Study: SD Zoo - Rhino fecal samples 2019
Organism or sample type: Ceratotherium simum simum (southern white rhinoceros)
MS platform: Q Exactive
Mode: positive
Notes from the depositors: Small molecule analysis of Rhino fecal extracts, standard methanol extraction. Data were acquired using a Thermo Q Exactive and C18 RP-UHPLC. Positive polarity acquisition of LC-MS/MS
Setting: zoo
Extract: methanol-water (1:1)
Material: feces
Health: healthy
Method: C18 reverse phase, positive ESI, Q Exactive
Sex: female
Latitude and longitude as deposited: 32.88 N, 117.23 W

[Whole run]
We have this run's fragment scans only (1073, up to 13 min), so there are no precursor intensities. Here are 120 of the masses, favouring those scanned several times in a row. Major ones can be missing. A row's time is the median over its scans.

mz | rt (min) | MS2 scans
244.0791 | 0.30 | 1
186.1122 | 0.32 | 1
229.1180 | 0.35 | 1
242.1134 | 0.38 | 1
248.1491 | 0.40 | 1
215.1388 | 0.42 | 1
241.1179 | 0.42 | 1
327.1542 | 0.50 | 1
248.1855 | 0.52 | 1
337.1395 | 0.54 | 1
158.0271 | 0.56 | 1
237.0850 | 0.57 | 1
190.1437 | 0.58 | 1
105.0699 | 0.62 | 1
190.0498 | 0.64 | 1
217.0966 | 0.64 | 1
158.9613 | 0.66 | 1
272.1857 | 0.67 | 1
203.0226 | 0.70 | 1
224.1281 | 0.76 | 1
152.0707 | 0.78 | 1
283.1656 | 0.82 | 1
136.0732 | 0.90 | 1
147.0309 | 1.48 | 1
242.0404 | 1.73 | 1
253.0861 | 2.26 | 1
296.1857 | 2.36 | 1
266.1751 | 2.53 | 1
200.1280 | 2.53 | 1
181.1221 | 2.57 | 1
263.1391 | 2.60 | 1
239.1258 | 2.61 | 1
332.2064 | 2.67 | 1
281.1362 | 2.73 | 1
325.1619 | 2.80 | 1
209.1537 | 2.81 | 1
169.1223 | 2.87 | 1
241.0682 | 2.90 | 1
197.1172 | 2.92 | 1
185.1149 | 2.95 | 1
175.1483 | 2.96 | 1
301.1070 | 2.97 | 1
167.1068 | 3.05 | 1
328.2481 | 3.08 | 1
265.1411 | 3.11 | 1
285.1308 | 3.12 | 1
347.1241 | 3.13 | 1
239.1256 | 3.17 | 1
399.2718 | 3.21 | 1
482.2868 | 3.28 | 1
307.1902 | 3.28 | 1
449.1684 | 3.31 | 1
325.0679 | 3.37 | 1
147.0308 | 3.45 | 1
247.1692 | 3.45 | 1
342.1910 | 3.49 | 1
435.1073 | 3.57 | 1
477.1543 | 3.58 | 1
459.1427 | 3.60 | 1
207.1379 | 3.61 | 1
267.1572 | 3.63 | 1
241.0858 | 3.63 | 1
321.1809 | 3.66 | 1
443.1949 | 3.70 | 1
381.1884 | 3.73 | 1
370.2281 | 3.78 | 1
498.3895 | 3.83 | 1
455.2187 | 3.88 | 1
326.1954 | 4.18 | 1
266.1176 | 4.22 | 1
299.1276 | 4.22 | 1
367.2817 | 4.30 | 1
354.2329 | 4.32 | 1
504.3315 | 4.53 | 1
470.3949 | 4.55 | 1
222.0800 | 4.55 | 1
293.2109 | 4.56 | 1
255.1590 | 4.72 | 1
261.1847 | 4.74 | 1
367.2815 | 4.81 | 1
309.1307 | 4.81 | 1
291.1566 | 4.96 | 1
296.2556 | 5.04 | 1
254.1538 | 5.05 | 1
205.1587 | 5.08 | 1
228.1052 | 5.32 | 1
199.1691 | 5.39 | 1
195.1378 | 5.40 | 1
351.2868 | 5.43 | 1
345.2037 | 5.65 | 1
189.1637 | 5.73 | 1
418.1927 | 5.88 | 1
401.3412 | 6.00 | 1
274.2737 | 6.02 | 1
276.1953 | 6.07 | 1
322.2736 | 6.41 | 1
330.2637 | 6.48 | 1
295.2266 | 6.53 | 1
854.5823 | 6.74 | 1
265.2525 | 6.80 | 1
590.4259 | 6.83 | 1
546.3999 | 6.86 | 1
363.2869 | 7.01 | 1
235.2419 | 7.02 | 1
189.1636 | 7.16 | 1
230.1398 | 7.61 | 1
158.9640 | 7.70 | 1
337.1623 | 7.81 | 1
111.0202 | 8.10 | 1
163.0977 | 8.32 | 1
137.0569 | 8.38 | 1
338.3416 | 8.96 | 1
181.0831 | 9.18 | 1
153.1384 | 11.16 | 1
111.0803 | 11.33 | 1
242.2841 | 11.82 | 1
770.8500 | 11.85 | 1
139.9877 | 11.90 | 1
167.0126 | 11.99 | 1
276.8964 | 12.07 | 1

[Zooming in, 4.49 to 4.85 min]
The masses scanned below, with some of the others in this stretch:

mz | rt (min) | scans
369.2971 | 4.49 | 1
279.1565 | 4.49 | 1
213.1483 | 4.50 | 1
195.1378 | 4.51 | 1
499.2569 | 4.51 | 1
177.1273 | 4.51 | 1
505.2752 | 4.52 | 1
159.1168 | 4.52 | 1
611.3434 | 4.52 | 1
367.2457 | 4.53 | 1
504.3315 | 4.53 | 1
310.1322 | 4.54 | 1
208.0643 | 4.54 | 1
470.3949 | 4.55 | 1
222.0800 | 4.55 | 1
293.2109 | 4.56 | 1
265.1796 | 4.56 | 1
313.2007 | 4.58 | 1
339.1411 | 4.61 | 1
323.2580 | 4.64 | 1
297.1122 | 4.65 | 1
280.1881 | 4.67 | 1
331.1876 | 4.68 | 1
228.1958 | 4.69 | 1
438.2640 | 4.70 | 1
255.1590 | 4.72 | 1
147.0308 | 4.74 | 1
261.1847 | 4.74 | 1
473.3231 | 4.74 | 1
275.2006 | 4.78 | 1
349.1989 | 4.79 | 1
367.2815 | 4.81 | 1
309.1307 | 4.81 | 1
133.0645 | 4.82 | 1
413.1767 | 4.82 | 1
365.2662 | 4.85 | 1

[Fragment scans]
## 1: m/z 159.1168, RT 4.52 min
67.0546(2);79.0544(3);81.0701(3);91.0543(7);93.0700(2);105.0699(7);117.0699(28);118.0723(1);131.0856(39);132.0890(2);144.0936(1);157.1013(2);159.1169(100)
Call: Composition C12H15+; not identified further. Estimated probability 1.00.
Peaks: m/z 159.1169 C12H15+ precursor; m/z 131.0856 C10H11+ (loss of C2H4); m/z 117.0699 C9H9+ (loss of C3H6); m/z 105.0699 C8H9+ (loss of C4H6); m/z 93.0700 C7H9+ (loss of C5H6); m/z 91.0543 C7H7+ (loss of C5H8); m/z 81.0701 C6H9+ (loss of C6H6); m/z 79.0544 C6H7+ (loss of C6H8); m/z 67.0546 C5H7+ (loss of C7H8)

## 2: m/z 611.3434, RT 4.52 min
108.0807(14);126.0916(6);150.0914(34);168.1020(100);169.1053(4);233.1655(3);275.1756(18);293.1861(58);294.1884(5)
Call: Tentative composition C33H47N4O7+. Estimated probability 0.83. Class: Tetrapyrroles and derivatives. A better scan would help confirm this.
Peaks: m/z 293.1861 C16H25N2O3+; m/z 275.1756 C16H23N2O2+; m/z 168.1020 C9H14NO2+; m/z 150.0914 C9H12NO+; m/z 126.0916 C7H12NO+; m/z 108.0807 C7H10N+

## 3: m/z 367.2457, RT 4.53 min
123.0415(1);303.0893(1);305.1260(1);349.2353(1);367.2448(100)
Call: Composition C19H36NaO5+; not identified further.

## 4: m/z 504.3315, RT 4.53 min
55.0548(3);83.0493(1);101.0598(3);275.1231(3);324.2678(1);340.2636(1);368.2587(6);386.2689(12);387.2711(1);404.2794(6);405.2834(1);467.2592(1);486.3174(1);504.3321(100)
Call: C29H46NO6+; most likely C29H45NO6 as [M+H]+. No structure assigned. Estimated probability 0.76.
Peaks: m/z 504.3321 C29H46NO6+ precursor; m/z 404.2794 C24H38NO4+; m/z 386.2689 C24H36NO3+; m/z 368.2587 C24H34NO2+; m/z 340.2636 C23H34NO+; m/z 324.2678 C23H34N+; m/z 101.0598 C5H9O2+; m/z 83.0493 C5H7O+; m/z 55.0548 C4H7+

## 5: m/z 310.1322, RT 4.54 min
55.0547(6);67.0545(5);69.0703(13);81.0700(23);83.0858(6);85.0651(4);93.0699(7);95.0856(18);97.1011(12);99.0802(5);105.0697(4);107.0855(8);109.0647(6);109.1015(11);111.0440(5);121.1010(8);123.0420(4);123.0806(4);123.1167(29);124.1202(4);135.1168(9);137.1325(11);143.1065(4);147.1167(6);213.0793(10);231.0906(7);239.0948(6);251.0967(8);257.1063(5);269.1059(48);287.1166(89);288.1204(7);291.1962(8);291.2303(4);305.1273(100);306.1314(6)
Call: Small ions: 147.1167 C11H15+, 137.1325 C10H17+, 135.1168 C10H15+, 123.1167 C9H15+, 121.1010 C9H13+, 109.1015 C8H13+, 109.0647 C7H9O+, 107.0855 C8H11+, 97.1011 C7H13+, 95.0856 C7H11+, 93.0699 C7H9+, 83.0858 C6H11+, 81.0700 C6H9+, 69.0703 C5H9+, 67.0545 C5H7+, 55.0547 C4H7+.

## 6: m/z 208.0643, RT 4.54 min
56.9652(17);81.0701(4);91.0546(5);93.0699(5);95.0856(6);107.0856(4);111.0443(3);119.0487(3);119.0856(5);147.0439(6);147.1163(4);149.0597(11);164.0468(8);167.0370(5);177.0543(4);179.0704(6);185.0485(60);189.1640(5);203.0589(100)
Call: Likely calcium adduct ion: CaC9H14NO2+. Estimated probability 0.76.

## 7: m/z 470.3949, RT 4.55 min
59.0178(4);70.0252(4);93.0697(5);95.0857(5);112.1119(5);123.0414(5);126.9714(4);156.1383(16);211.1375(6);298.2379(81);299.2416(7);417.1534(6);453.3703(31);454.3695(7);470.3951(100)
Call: Tentative composition C26H52N3O4+. Estimated probability 0.60.
Peaks: m/z 470.3951 C26H52N3O4+ precursor; m/z 453.3703 C26H49N2O4+ (loss of NH3); m/z 298.2379 C17H32NO3+; m/z 156.1383 C9H18NO+; m/z 112.1119 C7H14N+; m/z 95.0857 C7H11+; m/z 93.0697 C7H9+

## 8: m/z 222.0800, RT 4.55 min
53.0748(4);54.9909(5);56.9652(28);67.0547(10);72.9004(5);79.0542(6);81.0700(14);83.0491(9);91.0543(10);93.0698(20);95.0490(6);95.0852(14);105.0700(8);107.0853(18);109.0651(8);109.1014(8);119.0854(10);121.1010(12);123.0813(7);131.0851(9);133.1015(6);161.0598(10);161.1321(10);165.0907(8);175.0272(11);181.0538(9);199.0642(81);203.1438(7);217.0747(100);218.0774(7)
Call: Small ions: 133.1015 C10H13+, 131.0851 C10H11+, 119.0854 C9H11+, 107.0853 C8H11+, 105.0700 C8H9+, 95.0852 C7H11+, 93.0698 C7H9+, 91.0543 C7H7+, 83.0491 C5H7O+, 81.0700 C6H9+, 79.0542 C6H7+, 67.0547 C5H7+.

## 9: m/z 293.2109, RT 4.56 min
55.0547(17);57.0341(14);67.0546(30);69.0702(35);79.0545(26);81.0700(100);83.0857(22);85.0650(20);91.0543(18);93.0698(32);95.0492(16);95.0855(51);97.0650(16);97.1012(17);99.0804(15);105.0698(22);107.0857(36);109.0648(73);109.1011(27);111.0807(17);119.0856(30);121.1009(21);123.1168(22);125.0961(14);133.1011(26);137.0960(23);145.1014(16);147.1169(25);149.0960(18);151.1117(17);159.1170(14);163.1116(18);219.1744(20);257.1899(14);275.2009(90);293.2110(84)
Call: Composition C18H29O3+; not identified further. Estimated probability 1.00. Class: Fatty Acyls.
Peaks: m/z 293.2110 C18H29O3+ precursor; m/z 275.2009 C18H27O2+ (loss of H2O); m/z 257.1899 C18H25O+ (loss of 2 H2O); m/z 219.1744 C15H23O+ (loss of C3H6O2); m/z 163.1116 C11H15O+; m/z 159.1170 C12H15+; m/z 151.1117 C10H15O+; m/z 149.0960 C10H13O+; m/z 147.1169 C11H15+; m/z 145.1014 C11H13+; m/z 137.0960 C9H13O+; m/z 133.1011 C10H13+; m/z 125.0961 C8H13O+; m/z 123.1168 C9H15+; m/z 121.1009 C9H13+; m/z 119.0856 C9H11+; m/z 111.0807 C7H11O+; m/z 109.1011 C8H13+; m/z 109.0648 C7H9O+; m/z 107.0857 C8H11+; m/z 105.0698 C8H9+; m/z 99.0804 C6H11O+; m/z 97.1012 C7H13+; m/z 97.0650 C6H9O+; m/z 95.0855 C7H11+; m/z 95.0492 C6H7O+; m/z 93.0698 C7H9+; m/z 91.0543 C7H7+; m/z 85.0650 C5H9O+; m/z 83.0857 C6H11+; m/z 81.0700 C6H9+; m/z 79.0545 C6H7+; m/z 69.0702 C5H9+; m/z 67.0546 C5H7+; m/z 57.0341 C3H5O+; m/z 55.0547 C4H7+

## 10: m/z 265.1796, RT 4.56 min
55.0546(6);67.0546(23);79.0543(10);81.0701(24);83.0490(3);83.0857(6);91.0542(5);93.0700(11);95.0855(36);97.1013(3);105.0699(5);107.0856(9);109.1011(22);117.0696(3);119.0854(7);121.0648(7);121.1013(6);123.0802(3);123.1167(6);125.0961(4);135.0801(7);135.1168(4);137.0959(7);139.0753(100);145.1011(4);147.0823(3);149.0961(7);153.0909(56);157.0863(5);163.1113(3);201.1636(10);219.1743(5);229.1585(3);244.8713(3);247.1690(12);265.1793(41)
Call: Composition C16H25O3+; not identified further. Estimated probability 1.00.
Peaks: m/z 265.1793 C16H25O3+ precursor; m/z 247.1690 C16H23O2+ (loss of H2O); m/z 219.1743 C15H23O+ (loss of CH2O2); m/z 201.1636 C15H21+ (loss of CH2O2 + H2O); m/z 157.0863 C8H13O3+; m/z 153.0909 C9H13O2+; m/z 149.0961 C10H13O+; m/z 145.1011 C11H13+; m/z 139.0753 C8H11O2+; m/z 137.0959 C9H13O+; m/z 135.0801 C9H11O+; m/z 125.0961 C8H13O+; m/z 123.1167 C9H15+; m/z 121.1013 C9H13+; m/z 121.0648 C8H9O+; m/z 119.0854 C9H11+; m/z 109.1011 C8H13+; m/z 107.0856 C8H11+; m/z 105.0699 C8H9+; m/z 95.0855 C7H11+; m/z 93.0700 C7H9+; m/z 91.0542 C7H7+; m/z 83.0857 C6H11+; m/z 81.0701 C6H9+; m/z 79.0543 C6H7+; m/z 67.0546 C5H7+; m/z 55.0546 C4H7+

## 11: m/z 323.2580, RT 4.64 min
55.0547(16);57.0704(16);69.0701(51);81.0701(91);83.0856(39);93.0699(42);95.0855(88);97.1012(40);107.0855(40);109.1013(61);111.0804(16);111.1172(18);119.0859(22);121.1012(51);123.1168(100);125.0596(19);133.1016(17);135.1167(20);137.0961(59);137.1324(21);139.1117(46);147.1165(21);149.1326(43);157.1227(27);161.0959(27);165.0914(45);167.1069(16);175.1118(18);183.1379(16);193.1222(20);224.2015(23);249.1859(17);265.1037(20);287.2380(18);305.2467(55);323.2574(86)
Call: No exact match. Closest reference: FA 18:1;O2 ([M+H-H2O]+ 297.2424), shifted by +26.0157 (+C2H2). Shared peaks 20, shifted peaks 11. Ion formula C20H35O3+. The scaffold is a hypothesis.
Peaks: m/z 323.2574 C20H35O3+ precursor; m/z 305.2467 C20H33O2+ (loss of H2O); m/z 161.0959 C11H13O+; m/z 149.1326 C11H17+; m/z 147.1165 C11H15+; m/z 139.1117 C9H15O+; m/z 137.1324 C10H17+; m/z 137.0961 C9H13O+; m/z 135.1167 C10H15+; m/z 133.1016 C10H13+; m/z 123.1168 C9H15+; m/z 121.1012 C9H13+; m/z 119.0859 C9H11+; m/z 111.1172 C8H15+; m/z 111.0804 C7H11O+; m/z 109.1013 C8H13+; m/z 107.0855 C8H11+; m/z 97.1012 C7H13+; m/z 95.0855 C7H11+; m/z 93.0699 C7H9+; m/z 83.0856 C6H11+; m/z 81.0701 C6H9+; m/z 69.0701 C5H9+; m/z 57.0704 C4H9+; m/z 55.0547 C4H7+

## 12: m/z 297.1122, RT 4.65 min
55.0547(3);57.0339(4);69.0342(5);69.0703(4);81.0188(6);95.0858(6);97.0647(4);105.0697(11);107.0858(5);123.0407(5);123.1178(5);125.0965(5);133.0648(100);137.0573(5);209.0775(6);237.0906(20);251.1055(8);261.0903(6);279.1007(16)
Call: Level 3: related to the [M+H-H2O]+ ion of Enterolactone, O=C1OCC(Cc2cccc(O)c2)C1Cc1cccc(O)c1, with +O (+15.9949 Da). (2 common, 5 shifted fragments) Ion formula C18H17O4+. Treat the relationship as a lead only.
Peaks: m/z 279.1007 C18H15O3+ (loss of H2O); m/z 261.0903 C18H13O2+ (loss of 2 H2O); m/z 133.0648 C9H9O+; m/z 105.0697 C8H9+

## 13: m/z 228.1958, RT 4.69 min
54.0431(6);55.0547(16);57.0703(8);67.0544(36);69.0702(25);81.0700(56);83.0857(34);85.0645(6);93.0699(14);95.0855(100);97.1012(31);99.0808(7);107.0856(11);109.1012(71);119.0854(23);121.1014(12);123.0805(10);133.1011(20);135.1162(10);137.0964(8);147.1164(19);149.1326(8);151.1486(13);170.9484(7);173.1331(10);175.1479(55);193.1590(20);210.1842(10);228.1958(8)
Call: Composition C13H26NO2+; not identified further. Estimated probability 1.00. Class: Fatty Acyls.
Peaks: m/z 228.1958 C13H26NO2+ precursor; m/z 193.1590 C13H21O+ (loss of H2O + NH3); m/z 175.1479 C13H19+ (loss of 2 H2O + NH3); m/z 151.1486 C11H19+ (loss of C2H7NO2); m/z 149.1326 C11H17+; m/z 147.1164 C11H15+; m/z 135.1162 C10H15+; m/z 133.1011 C10H13+; m/z 123.0805 C8H11O+; m/z 121.1014 C9H13+; m/z 119.0854 C9H11+; m/z 109.1012 C8H13+; m/z 107.0856 C8H11+; m/z 99.0808 C6H11O+; m/z 97.1012 C7H13+; m/z 95.0855 C7H11+; m/z 93.0699 C7H9+; m/z 85.0645 C5H9O+; m/z 83.0857 C6H11+; m/z 81.0700 C6H9+; m/z 69.0702 C5H9+; m/z 67.0544 C5H7+; m/z 57.0703 C4H9+; m/z 55.0547 C4H7+

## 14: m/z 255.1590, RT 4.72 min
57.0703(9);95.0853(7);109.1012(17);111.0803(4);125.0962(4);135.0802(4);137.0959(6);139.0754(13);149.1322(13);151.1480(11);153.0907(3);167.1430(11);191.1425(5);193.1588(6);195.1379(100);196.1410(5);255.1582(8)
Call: C14H23O4+; most likely C14H22O4 as [M+H]+. No structure assigned. Estimated probability 0.90.
Peaks: m/z 255.1582 C14H23O4+ precursor; m/z 195.1379 C12H19O2+ (loss of C2H4O2); m/z 193.1588 C13H21O+ (loss of CH2O3); m/z 191.1425 C13H19O+ (loss of CH2O2 + H2O); m/z 167.1430 C11H19O+ (loss of C3H4O3); m/z 151.1480 C11H19+; m/z 149.1322 C11H17+; m/z 139.0754 C8H11O2+; m/z 137.0959 C9H13O+; m/z 135.0802 C9H11O+; m/z 125.0962 C8H13O+; m/z 111.0803 C7H11O+; m/z 109.1012 C8H13+; m/z 95.0853 C7H11+; m/z 57.0703 C4H9+

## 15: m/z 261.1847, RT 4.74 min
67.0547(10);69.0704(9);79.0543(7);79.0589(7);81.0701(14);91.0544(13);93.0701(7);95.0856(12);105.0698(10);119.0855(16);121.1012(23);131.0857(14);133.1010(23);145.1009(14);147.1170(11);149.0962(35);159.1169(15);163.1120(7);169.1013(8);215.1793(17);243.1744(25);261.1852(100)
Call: Composition C17H25O2+; not identified further. Estimated probability 1.00.
Peaks: m/z 261.1852 C17H25O2+ precursor; m/z 243.1744 C17H23O+ (loss of H2O); m/z 215.1793 C16H23+ (loss of CH2O2); m/z 163.1120 C11H15O+ (loss of C6H10O); m/z 159.1169 C12H15+; m/z 149.0962 C10H13O+; m/z 147.1170 C11H15+; m/z 145.1009 C11H13+; m/z 133.1010 C10H13+; m/z 131.0857 C10H11+; m/z 121.1012 C9H13+; m/z 119.0855 C9H11+; m/z 105.0698 C8H9+; m/z 95.0856 C7H11+; m/z 93.0701 C7H9+; m/z 91.0544 C7H7+; m/z 81.0701 C6H9+; m/z 79.0543 C6H7+; m/z 69.0704 C5H9+; m/z 67.0547 C5H7+

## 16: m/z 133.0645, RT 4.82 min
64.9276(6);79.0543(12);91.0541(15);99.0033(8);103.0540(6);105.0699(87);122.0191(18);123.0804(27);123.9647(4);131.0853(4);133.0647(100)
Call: Composition C9H9O+; not identified further. Estimated probability 1.00.
Peaks: m/z 133.0647 C9H9O+ precursor; m/z 105.0699 C8H9+ (loss of CO); m/z 103.0540 C8H7+ (loss of CH2O); m/z 91.0541 C7H7+ (loss of C2H2O); m/z 79.0543 C6H7+ (loss of C3H2O)

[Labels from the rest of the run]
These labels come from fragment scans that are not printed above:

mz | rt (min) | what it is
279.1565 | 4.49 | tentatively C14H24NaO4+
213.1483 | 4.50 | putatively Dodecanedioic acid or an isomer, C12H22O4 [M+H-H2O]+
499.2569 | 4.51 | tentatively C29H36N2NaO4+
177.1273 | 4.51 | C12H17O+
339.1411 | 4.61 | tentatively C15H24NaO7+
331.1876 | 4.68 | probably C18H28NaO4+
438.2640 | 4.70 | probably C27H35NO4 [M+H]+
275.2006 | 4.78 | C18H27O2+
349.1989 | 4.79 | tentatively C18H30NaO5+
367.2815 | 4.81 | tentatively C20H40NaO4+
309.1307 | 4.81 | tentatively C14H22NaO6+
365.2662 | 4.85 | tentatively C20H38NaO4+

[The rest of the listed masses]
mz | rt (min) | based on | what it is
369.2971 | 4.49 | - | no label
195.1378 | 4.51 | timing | probably [M+H-2H2O]+ of the molecule that gives 213.1483 (putatively Dodecanedioic acid or an isomer)
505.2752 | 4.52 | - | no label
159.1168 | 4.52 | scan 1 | C12H15+
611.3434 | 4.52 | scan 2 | tentatively C33H47N4O7+
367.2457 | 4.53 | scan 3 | probably C19H36NaO5+
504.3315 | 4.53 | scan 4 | probably C29H45NO6 [M+H]+
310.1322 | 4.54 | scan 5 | no label
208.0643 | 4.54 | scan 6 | probably a calcium adduct ion
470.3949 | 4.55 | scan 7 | tentatively C26H52N3O4+
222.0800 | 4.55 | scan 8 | no label
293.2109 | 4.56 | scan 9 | C18H29O3+
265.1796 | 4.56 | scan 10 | C16H25O3+
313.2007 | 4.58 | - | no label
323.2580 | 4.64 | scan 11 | C20H35O3+
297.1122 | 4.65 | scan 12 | C18H17O4+
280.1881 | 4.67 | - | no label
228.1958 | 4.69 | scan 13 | C13H26NO2+
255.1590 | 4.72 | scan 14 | probably C14H22O4 [M+H]+
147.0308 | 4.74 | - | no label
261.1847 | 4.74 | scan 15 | C17H25O2+
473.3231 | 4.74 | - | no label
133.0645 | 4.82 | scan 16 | C9H9O+
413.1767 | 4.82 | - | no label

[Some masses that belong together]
- At 4.50 min, 2 masses probably come from one molecule, putatively Dodecanedioic acid or an isomer (C12H22O4): 213.1483 [M+H-H2O]+ and 195.1378 [M+H-2H2O]+.